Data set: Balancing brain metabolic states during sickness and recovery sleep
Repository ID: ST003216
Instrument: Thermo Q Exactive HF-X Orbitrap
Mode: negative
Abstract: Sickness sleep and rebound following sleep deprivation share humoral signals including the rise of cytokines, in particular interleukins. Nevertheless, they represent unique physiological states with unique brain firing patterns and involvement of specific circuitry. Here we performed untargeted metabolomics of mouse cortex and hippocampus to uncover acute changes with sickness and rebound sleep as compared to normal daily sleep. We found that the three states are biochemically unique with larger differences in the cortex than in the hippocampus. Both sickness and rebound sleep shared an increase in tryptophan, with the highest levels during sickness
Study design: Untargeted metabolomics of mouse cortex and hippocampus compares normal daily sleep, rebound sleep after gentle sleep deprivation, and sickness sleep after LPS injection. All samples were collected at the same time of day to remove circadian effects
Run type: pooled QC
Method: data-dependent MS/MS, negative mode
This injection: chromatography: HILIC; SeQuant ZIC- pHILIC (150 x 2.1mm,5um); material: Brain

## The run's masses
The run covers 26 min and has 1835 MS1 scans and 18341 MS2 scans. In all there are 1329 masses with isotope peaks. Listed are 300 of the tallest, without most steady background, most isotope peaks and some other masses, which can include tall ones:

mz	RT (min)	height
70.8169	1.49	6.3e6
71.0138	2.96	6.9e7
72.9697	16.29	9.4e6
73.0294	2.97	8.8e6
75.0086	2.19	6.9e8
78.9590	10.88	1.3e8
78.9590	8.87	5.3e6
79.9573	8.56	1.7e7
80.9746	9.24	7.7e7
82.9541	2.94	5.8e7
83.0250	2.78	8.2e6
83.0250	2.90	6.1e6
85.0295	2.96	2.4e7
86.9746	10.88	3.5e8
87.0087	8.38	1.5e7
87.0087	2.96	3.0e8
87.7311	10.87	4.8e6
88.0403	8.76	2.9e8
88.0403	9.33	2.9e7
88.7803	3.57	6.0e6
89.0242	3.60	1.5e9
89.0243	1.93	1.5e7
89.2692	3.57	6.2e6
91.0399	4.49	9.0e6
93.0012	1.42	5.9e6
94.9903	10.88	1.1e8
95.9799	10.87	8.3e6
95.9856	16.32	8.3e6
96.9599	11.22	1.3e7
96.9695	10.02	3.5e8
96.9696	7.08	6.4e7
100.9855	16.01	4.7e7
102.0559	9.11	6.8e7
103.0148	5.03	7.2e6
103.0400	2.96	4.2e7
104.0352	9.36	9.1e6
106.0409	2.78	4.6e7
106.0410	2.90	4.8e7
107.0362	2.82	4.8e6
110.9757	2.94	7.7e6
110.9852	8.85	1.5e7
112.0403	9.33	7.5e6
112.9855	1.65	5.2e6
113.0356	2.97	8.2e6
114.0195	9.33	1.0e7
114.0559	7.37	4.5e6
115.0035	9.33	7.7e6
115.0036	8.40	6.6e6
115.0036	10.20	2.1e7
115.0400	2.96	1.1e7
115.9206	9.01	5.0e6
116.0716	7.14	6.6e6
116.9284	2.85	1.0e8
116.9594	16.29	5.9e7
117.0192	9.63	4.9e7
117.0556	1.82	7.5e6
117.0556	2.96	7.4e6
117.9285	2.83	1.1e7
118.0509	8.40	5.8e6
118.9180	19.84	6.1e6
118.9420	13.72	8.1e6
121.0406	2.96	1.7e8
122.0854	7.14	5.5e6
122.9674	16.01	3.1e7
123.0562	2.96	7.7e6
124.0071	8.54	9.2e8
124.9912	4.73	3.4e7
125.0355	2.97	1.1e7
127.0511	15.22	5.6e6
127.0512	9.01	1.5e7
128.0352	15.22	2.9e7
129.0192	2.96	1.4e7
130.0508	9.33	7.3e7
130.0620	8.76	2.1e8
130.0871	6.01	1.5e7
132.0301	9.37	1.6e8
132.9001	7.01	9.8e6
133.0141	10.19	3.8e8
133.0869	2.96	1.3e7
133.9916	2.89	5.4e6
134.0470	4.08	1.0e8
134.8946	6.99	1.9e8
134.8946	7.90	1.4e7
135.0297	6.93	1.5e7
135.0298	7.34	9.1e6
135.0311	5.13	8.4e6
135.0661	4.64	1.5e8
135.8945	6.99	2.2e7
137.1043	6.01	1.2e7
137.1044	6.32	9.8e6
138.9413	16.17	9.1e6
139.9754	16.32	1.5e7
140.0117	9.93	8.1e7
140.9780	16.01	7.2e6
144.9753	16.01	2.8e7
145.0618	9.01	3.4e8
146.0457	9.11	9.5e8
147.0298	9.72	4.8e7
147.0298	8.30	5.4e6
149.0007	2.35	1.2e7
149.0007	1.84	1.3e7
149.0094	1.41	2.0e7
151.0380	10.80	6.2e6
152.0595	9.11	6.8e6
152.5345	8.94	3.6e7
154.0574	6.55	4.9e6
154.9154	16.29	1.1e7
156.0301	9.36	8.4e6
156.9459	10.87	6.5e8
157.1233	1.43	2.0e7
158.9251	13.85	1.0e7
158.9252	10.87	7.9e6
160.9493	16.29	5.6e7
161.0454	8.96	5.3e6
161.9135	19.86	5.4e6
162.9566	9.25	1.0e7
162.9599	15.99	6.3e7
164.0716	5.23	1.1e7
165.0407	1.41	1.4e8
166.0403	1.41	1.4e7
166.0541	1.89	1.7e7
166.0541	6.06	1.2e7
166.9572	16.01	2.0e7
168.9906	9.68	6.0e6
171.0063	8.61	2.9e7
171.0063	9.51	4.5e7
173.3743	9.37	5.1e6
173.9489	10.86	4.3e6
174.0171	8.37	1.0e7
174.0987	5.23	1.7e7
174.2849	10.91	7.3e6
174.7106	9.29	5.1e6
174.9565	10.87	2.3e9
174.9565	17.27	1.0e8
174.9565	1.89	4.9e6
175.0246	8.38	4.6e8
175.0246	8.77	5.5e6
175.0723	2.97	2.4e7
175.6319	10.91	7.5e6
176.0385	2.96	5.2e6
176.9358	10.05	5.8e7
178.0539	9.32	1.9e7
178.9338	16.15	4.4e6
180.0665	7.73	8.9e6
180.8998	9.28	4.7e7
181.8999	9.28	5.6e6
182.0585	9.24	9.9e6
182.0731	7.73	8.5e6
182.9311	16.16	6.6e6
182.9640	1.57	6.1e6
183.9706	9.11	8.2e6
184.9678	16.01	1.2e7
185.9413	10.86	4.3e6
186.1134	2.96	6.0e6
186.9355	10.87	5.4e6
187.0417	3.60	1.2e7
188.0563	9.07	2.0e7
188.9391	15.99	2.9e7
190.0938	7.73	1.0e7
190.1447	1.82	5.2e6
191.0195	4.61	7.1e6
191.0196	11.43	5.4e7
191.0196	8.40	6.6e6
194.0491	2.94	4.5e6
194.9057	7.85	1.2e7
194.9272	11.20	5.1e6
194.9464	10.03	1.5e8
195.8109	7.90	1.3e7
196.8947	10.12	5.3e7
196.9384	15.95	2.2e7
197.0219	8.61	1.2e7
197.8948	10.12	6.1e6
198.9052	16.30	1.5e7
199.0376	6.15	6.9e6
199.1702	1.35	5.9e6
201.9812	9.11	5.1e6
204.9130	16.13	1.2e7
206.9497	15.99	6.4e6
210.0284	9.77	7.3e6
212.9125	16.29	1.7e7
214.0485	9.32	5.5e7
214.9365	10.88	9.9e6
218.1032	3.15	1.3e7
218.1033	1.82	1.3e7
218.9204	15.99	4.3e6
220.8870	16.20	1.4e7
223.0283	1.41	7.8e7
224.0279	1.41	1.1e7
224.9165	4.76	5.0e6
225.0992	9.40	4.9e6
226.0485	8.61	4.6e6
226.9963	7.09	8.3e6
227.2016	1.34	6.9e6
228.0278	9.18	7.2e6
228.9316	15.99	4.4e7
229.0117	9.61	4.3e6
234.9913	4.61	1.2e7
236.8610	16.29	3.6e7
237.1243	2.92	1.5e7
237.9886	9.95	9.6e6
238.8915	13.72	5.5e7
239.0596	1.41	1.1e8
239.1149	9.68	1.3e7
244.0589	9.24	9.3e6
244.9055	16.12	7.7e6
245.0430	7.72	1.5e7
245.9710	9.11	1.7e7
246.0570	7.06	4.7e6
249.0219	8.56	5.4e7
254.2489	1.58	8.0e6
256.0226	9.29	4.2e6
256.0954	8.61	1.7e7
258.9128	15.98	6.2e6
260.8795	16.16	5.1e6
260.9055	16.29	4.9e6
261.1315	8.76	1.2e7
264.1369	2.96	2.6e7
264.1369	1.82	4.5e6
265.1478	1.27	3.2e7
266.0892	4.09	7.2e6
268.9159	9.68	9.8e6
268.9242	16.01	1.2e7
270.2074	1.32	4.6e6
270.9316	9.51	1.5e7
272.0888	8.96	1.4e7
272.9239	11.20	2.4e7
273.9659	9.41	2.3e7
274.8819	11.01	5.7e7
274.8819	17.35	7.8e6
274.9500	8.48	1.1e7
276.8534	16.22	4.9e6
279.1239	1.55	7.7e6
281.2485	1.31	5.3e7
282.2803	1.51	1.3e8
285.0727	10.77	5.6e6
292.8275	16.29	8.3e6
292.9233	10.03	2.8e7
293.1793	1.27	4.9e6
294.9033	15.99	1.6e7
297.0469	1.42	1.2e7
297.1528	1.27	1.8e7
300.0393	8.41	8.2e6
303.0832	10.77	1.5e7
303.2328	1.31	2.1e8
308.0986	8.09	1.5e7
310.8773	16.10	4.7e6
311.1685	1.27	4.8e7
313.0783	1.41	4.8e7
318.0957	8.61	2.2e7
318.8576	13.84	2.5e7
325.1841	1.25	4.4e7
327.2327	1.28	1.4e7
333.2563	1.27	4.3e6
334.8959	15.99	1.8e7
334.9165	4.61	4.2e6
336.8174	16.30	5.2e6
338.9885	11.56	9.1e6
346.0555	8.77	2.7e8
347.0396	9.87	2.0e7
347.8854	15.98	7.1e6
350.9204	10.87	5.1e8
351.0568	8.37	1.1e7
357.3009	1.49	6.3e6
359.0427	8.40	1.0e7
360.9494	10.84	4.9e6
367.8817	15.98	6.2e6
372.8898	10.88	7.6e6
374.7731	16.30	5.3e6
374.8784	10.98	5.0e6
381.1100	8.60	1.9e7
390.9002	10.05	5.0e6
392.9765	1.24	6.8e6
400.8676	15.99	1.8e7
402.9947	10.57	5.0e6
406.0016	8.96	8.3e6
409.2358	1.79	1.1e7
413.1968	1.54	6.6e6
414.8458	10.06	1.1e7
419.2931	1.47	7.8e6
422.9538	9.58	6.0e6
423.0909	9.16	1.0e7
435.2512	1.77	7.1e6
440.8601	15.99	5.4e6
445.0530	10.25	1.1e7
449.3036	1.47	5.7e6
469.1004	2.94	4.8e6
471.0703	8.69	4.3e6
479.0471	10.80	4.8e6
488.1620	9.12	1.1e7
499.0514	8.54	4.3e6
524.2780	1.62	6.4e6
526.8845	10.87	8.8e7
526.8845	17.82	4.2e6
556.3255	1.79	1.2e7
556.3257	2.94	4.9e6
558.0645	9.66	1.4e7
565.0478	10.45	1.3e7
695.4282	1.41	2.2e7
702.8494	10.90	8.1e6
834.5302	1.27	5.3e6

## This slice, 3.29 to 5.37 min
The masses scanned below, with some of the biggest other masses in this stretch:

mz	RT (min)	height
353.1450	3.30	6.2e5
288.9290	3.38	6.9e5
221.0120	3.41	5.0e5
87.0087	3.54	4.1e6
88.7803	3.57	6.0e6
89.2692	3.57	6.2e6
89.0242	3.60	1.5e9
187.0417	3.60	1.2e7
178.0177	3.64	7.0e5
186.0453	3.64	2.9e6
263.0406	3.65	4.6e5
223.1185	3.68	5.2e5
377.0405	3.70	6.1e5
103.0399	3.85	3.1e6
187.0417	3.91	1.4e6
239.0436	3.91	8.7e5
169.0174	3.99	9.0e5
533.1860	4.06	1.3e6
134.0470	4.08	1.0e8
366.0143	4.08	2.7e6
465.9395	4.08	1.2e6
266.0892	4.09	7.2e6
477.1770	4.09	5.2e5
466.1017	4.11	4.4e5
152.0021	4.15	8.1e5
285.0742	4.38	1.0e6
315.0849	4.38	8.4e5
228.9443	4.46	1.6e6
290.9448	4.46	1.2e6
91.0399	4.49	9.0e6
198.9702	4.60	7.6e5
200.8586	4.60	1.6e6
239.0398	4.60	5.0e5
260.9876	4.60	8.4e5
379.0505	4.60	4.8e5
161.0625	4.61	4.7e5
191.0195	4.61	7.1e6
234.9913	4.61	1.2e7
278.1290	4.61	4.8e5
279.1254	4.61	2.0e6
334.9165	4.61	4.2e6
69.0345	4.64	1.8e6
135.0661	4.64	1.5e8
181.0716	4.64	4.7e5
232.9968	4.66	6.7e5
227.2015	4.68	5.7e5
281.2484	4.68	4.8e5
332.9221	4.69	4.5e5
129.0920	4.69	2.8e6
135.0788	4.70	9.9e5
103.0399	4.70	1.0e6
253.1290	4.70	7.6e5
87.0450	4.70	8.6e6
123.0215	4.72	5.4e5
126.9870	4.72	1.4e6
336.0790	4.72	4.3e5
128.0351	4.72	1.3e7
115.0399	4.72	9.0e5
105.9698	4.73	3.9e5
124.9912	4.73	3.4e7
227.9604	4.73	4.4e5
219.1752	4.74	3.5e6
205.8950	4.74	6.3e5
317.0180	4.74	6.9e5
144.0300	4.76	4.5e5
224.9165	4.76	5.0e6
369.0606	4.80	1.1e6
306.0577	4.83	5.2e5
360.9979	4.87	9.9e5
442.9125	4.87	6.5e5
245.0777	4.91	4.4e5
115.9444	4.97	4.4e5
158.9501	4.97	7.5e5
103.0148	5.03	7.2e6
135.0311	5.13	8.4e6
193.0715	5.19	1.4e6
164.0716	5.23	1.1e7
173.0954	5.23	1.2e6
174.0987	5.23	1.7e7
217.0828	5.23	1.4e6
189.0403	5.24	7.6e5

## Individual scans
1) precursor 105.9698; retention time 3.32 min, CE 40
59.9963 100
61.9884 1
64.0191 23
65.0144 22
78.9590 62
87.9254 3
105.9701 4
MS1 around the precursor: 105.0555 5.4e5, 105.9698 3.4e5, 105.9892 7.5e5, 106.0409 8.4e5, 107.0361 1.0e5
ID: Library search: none. No confident formula. Precursor loses HCN to 78.9590. The spectrum may be mixed.

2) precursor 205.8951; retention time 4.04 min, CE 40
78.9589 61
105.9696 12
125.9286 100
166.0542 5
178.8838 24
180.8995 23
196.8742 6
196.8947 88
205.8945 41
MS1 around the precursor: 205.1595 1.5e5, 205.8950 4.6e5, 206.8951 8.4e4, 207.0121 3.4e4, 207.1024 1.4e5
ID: Reads as inorganic or metal-containing ion. (p = 0.80)

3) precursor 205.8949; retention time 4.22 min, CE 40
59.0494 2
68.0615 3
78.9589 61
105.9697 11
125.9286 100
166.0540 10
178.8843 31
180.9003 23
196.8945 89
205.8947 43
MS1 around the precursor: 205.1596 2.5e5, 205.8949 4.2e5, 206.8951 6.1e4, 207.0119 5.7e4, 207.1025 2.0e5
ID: Reads as inorganic or metal-containing ion. (p = 0.80)

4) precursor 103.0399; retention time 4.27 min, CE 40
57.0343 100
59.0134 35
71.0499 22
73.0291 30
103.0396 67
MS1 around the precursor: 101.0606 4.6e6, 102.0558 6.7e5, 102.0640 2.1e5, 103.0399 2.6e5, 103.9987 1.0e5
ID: Composition C4H7O3-; not identified further. (p = 1.00).
Peak formulas, by exact mass: 57.0343 = C3H5O- loss of CH2O2; 59.0134 = C2H3O2- loss of C2H4O; 73.0291 = C3H5O2- loss of CH2O; 103.0396 = C4H7O3- (precursor)

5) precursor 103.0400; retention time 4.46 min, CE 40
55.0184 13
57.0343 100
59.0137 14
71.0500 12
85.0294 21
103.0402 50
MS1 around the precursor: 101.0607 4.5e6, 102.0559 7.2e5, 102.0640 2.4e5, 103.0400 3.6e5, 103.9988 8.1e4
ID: Composition C4H7O3-; not identified further. (p = 1.00).
Peak formulas, by exact mass: 55.0184 = C3H3O- loss of CH4O2; 57.0343 = C3H5O- loss of CH2O2; 59.0137 = C2H3O2- loss of C2H4O; 85.0294 = C4H5O2- loss of H2O; 103.0402 = C4H7O3- (precursor)

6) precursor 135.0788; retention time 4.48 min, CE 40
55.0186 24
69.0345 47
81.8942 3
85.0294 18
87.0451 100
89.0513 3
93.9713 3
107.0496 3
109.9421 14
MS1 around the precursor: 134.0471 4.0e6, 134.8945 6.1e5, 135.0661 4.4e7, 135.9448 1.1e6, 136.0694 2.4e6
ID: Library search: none. No confident formula. Fragments with one fitting formula: 87.0451 C4H7O2-, 69.0345 C4H5O-, 55.0186 C3H3O-. The spectrum may be mixed.

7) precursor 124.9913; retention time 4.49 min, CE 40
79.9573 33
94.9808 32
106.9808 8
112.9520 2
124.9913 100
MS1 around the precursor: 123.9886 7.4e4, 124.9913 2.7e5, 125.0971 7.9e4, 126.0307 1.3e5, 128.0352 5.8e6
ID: Likely Isethionic acid, O=S(=O)(O)CCO (C2H6O4S, [M-H]-). (p = 0.88). Likely class: Organic sulfonic acids and derivatives.
Peak formulas, by exact mass: 94.9808 = CH3O3S- loss of CH2O; 106.9808 = C2H3O3S- loss of H2O; 124.9913 = C2H5O4S- (precursor)
Ranked candidates for C2H6O4S [M-H]-: Isethionic acid, O=S(=O)(O)CCO, p=0.88; none of these, p=0.12

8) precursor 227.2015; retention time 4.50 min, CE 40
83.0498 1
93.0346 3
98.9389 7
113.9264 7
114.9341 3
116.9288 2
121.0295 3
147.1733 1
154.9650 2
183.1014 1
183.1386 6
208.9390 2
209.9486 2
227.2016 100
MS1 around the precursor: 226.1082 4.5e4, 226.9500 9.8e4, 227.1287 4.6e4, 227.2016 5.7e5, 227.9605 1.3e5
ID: Likely formula C14H28O2 ([M-H]-, ion C14H27O2-).

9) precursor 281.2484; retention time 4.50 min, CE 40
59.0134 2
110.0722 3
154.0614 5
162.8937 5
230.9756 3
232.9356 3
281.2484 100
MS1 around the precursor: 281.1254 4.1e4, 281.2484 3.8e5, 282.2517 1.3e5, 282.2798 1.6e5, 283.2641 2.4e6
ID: Ion formula probably C18H33O2-.

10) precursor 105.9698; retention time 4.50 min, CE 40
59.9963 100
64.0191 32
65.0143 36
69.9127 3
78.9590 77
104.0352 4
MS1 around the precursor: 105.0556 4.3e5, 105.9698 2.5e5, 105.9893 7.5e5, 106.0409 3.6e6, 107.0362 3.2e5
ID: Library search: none. No confident formula. Precursor loses HCN to 78.9590. The spectrum may be mixed.

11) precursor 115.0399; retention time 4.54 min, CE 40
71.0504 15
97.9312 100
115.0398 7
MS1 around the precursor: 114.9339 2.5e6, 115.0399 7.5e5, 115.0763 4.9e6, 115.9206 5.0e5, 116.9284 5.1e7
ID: Composition C5H7O3-; not identified further. The spectrum may be mixed.

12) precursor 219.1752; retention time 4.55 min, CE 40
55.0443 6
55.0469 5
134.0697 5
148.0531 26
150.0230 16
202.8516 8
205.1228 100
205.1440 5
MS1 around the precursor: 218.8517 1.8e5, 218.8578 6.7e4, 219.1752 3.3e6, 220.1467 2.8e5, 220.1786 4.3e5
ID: Ion formula probably C15H23O-. Much of the strong signal is not assigned to this ion.

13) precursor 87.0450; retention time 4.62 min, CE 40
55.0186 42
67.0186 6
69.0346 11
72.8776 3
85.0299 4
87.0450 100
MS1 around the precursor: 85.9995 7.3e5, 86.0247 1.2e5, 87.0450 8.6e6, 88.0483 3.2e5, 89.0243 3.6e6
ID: Composition C4H7O2-; not identified further. (p = 1.00).
Peak formulas, by exact mass: 55.0186 = C3H3O- loss of CH4O; 69.0346 = C4H5O- loss of H2O; 87.0450 = C4H7O2- (precursor)

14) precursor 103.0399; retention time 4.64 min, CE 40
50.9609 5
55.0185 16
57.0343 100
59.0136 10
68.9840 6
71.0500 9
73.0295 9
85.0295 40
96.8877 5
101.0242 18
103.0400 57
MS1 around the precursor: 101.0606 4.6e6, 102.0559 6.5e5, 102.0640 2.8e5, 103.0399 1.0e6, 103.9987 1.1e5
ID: Composition C4H7O3-; not identified further. (p = 1.00).
Peak formulas, by exact mass: 55.0185 = C3H3O- loss of CH4O2; 57.0343 = C3H5O- loss of CH2O2; 59.0136 = C2H3O2- loss of C2H4O; 73.0295 = C3H5O2- loss of CH2O; 85.0295 = C4H5O2- loss of H2O; 103.0400 = C4H7O3- (precursor)

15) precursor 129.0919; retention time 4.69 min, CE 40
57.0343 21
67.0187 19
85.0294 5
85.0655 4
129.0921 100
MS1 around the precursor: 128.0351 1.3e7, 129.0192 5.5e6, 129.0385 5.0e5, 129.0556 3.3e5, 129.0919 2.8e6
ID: Likely formula C7H14O2 ([M-H]-, ion C7H13O2-). (p = 0.98). Likely class: Fatty Acyls.
Peak formulas, by exact mass: 57.0343 = C3H5O- loss of C4H8O; 67.0187 = C4H3O-; 85.0294 = C4H5O2- loss of C3H8; 85.0655 = C5H9O- loss of C2H4O; 129.0921 = C7H13O2- (precursor)

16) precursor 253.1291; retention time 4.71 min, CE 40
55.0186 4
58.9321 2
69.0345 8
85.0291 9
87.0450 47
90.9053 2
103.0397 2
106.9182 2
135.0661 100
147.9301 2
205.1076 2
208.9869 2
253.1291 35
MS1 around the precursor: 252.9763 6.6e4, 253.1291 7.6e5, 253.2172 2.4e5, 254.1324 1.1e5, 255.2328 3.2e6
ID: Composition C10H21O7-; not identified further. (p = 0.99).
Peak formulas, by exact mass: 69.0345 = C4H5O-; 85.0291 = C4H5O2-; 87.0450 = C4H7O2- loss of C6H14O5; 135.0661 = C5H11O4- loss of C5H10O3; 253.1291 = C10H21O7- (precursor)

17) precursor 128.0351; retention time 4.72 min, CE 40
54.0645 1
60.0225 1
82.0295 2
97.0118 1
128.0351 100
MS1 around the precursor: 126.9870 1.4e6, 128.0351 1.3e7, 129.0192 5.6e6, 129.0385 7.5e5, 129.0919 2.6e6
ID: Composition C5H6NO3-; not identified further. (p = 1.00).
Peak formulas, by exact mass: 82.0295 = C4H4NO- loss of CH2O2; 128.0351 = C5H6NO3- (precursor)

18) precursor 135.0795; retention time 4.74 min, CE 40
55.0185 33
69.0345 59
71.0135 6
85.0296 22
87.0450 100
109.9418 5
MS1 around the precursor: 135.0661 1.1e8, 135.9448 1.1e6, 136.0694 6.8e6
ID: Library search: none. No confident formula. Fragments with one fitting formula: 69.0345 C4H5O-, 55.0185 C3H3O-. The spectrum may be mixed.

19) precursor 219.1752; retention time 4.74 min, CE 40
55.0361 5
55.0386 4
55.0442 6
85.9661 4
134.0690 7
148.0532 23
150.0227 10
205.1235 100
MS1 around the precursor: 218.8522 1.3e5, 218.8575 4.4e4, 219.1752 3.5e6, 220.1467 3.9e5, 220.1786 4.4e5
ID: Ion formula probably C15H23O-. Much of the strong signal is not assigned to this ion.

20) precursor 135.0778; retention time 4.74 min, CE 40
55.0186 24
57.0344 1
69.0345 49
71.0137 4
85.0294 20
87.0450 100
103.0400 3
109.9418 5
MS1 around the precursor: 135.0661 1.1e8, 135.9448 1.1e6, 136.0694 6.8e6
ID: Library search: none. No confident formula. Fragments with one fitting formula: 87.0450 C4H7O2-, 69.0345 C4H5O-, 55.0186 C3H3O-. The spectrum may be mixed.

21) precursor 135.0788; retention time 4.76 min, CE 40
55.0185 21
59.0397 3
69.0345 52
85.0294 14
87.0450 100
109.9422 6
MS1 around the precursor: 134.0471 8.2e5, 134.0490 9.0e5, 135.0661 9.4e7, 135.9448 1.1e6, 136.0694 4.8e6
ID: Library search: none. No confident formula. Fragments with one fitting formula: 87.0450 C4H7O2-, 69.0345 C4H5O-, 55.0185 C3H3O-. The spectrum may be mixed.

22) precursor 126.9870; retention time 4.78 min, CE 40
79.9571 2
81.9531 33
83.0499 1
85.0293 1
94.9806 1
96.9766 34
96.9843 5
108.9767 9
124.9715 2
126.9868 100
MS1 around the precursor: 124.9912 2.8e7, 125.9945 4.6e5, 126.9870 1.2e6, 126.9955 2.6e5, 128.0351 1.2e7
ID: Reads as inorganic or metal-containing ion. (p = 0.80)

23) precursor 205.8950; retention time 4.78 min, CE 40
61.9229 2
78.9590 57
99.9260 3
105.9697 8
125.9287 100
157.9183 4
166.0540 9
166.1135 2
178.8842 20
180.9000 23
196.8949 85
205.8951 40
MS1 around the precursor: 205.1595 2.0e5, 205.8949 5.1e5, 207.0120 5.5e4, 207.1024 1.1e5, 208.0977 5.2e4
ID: Reads as inorganic or metal-containing ion. (p = 0.80)

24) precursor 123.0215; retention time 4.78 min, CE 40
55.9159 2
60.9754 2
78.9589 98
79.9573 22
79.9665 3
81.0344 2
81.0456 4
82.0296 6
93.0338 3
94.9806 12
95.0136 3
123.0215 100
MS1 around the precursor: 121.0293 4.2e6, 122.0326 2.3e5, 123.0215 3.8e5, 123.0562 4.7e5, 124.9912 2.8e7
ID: Ion formula probably C3H8O3P-. This spectrum alone may not be enough to confirm it. (p = 0.83) The spectrum may be mixed.
Peak formulas, by exact mass: 78.9589 = O3P- loss of C3H8; 123.0215 = C3H8O3P- (precursor)
Ranked candidates for C3H9O3P [M-H]-: propylphosphonic acid, CCCP(=O)(O)O, p=0.33; propan-2-ylphosphonic acid, CC(C)P(=O)(O)O, p=0.06; none of these, p=0.61

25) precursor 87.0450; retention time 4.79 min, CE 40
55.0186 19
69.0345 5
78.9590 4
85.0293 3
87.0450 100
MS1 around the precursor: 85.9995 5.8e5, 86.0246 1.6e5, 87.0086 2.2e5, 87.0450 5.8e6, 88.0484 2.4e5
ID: Likely formula C4H8O2 ([M-H]-, ion C4H7O2-). (p = 0.87).
Peak formulas, by exact mass: 55.0186 = C3H3O- loss of CH4O; 69.0345 = C4H5O- loss of H2O; 87.0450 = C4H7O2- (precursor)
Ranked candidates for C4H8O2 [M-H]-: 2-methylcyclopropane-1,1-diol, CC1CC1(O)O, p=0.06; 1-Hydroxybutan-2-one, CCC(=O)CO, p=0.06; none of these, p=0.88

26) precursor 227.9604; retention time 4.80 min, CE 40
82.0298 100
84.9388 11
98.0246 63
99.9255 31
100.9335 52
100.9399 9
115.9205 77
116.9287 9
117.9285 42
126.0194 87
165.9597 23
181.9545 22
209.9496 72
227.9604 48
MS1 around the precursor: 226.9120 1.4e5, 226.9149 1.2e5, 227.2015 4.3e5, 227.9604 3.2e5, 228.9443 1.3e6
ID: Reads as inorganic or metal-containing ion. (p = 0.80)

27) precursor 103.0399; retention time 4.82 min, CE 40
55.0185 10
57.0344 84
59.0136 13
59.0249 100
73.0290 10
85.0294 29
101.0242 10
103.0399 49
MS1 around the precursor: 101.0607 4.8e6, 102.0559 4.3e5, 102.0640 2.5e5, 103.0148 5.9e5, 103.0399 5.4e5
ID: Composition C4H7O3-; not identified further. (p = 0.94) The spectrum may be mixed.
Peak formulas, by exact mass: 55.0185 = C3H3O- loss of CH4O2; 57.0344 = C3H5O- loss of CH2O2; 59.0136 = C2H3O2- loss of C2H4O; 73.0290 = C3H5O2- loss of CH2O; 85.0294 = C4H5O2- loss of H2O; 103.0399 = C4H7O3- (precursor)

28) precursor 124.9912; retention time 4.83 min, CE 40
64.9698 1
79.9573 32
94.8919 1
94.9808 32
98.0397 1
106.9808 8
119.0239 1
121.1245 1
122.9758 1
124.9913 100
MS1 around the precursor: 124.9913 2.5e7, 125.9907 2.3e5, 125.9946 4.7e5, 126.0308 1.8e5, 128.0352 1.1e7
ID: Likely Isethionic acid, O=S(=O)(O)CCO (C2H6O4S, [M-H]-). (p = 0.87). Likely class: Organic sulfonic acids and derivatives.
Peak formulas, by exact mass: 94.9808 = CH3O3S- loss of CH2O; 106.9808 = C2H3O3S- loss of H2O; 124.9913 = C2H5O4S- (precursor)
Ranked candidates for C2H6O4S [M-H]-: Isethionic acid, O=S(=O)(O)CCO, p=0.87; none of these, p=0.13

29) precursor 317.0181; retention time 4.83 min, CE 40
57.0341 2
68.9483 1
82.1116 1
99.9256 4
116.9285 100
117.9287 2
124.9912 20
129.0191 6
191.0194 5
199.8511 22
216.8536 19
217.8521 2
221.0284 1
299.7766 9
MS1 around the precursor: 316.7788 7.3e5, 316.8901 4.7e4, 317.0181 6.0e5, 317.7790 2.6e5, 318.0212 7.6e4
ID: Reads as inorganic or metal-containing ion. (p = 0.80) The spectrum may be mixed.

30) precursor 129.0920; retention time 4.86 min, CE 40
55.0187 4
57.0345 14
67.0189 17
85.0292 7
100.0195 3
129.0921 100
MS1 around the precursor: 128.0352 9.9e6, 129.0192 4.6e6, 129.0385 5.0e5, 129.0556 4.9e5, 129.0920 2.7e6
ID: Likely formula C7H14O2 ([M-H]-, ion C7H13O2-). (p = 0.97). Likely class: Fatty Acyls.
Peak formulas, by exact mass: 55.0187 = C3H3O- loss of C4H10O; 57.0345 = C3H5O- loss of C4H8O; 67.0189 = C4H3O-; 85.0292 = C4H5O2- loss of C3H8; 129.0921 = C7H13O2- (precursor)

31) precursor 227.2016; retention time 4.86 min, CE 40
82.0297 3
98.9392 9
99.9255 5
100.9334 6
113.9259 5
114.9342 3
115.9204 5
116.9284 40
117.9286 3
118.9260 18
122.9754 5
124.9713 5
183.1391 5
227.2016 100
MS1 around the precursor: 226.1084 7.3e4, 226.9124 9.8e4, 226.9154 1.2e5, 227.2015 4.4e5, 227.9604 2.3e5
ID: Likely formula C14H28O2 ([M-H]-, ion C14H27O2-). The spectrum may be mixed.

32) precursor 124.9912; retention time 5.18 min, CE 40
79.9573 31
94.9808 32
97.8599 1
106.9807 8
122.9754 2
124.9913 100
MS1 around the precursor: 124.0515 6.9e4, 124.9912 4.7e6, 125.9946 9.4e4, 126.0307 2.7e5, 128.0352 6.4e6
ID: Likely Isethionic acid, O=S(=O)(O)CCO (C2H6O4S, [M-H]-). (p = 0.88). Likely class: Organic sulfonic acids and derivatives.
Peak formulas, by exact mass: 94.9808 = CH3O3S- loss of CH2O; 106.9807 = C2H3O3S- loss of H2O; 124.9913 = C2H5O4S- (precursor)
Ranked candidates for C2H6O4S [M-H]-: Isethionic acid, O=S(=O)(O)CCO, p=0.88; none of these, p=0.12

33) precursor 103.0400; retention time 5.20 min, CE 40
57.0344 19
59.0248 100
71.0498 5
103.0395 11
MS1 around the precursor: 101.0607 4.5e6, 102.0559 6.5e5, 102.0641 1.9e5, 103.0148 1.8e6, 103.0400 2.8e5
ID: Composition C4H7O3-; not identified further. Much of the strong signal is not assigned to this ion. The spectrum may be mixed.

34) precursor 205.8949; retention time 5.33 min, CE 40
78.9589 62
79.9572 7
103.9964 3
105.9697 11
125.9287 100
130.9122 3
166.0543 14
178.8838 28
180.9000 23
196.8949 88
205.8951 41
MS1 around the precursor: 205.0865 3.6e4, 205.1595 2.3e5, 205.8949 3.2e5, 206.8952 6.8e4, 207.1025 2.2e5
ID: Reads as inorganic or metal-containing ion. (p = 0.80)

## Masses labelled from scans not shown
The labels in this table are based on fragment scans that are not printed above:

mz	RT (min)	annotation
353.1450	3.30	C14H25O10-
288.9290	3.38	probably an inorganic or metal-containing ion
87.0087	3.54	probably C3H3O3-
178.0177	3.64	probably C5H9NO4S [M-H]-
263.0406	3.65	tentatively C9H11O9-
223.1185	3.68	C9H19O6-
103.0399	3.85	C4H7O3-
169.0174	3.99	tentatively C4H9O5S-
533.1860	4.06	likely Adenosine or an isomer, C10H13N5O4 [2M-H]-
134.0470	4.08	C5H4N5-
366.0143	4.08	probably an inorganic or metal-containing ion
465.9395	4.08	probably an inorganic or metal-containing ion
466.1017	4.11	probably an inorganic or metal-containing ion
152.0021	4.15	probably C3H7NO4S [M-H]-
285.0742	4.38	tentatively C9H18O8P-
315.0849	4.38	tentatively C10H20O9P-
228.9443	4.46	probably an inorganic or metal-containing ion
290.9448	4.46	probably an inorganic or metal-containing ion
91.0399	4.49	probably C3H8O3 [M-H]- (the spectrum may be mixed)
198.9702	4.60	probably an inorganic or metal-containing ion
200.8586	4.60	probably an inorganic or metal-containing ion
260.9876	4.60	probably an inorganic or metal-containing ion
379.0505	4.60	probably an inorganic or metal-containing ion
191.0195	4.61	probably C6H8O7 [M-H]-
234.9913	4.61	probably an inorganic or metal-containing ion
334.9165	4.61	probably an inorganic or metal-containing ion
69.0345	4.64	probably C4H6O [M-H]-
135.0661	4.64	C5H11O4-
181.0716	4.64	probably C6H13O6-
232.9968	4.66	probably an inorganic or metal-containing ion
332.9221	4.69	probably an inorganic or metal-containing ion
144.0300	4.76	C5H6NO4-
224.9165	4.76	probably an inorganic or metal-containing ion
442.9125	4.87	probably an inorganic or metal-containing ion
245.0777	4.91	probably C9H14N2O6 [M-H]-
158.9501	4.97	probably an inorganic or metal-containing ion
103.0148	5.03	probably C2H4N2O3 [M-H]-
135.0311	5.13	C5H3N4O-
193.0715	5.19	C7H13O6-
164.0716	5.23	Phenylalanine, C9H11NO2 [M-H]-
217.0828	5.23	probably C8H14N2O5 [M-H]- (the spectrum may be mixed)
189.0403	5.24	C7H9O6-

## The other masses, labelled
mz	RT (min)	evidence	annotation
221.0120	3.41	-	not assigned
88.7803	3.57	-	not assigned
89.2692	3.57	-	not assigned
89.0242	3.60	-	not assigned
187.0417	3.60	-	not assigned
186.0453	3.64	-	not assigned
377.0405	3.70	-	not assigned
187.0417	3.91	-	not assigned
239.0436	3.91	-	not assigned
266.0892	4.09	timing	probably [M-H]- of the molecule that gives 533.1860 (likely Adenosine or an isomer)
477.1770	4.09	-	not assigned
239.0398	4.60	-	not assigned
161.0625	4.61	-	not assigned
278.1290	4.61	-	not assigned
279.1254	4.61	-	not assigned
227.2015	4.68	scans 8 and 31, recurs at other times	probably C14H28O2 [M-H]- (perhaps background, or a peak's tail)
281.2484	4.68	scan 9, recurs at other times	tentatively C18H33O2- (perhaps background, or a peak's tail)
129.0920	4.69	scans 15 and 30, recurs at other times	probably C7H14O2 [M-H]- (perhaps background, or a peak's tail)
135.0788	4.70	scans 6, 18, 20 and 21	not assigned
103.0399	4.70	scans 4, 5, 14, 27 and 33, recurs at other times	C4H7O3- (perhaps background, or a peak's tail)
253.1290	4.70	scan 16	C10H21O7-
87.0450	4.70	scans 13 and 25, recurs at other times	probably C4H8O2 [M-H]- (perhaps background, or a peak's tail)
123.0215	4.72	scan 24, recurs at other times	tentatively C3H8O3P- (the spectrum may be mixed) (perhaps background, or a peak's tail)
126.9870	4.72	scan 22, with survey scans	probably an isotope peak of 124.9912
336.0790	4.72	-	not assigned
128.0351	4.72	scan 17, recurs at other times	C5H6NO3- (perhaps background, or a peak's tail)
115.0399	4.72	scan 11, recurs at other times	probably C5H7O3- (the spectrum may be mixed) (perhaps background, or a peak's tail)
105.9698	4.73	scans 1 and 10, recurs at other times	not assigned (perhaps background, or a peak's tail)
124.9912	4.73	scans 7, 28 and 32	likely Isethionic acid, C2H6O4S [M-H]-
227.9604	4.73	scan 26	probably an inorganic or metal-containing ion
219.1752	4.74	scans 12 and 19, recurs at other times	tentatively C15H23O- (the spectrum may be mixed) (perhaps background, or a peak's tail)
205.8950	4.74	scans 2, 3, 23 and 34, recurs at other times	probably an inorganic or metal-containing ion (perhaps background, or a peak's tail)
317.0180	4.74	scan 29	probably an inorganic or metal-containing ion
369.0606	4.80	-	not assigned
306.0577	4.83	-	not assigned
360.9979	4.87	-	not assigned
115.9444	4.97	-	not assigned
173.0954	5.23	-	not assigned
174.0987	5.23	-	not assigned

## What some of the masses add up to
- At 4.06 min, 2 masses probably come from one molecule, likely Adenosine or an isomer (C10H13N5O4): 533.1860 [2M-H]- and 266.0892 [M-H]-.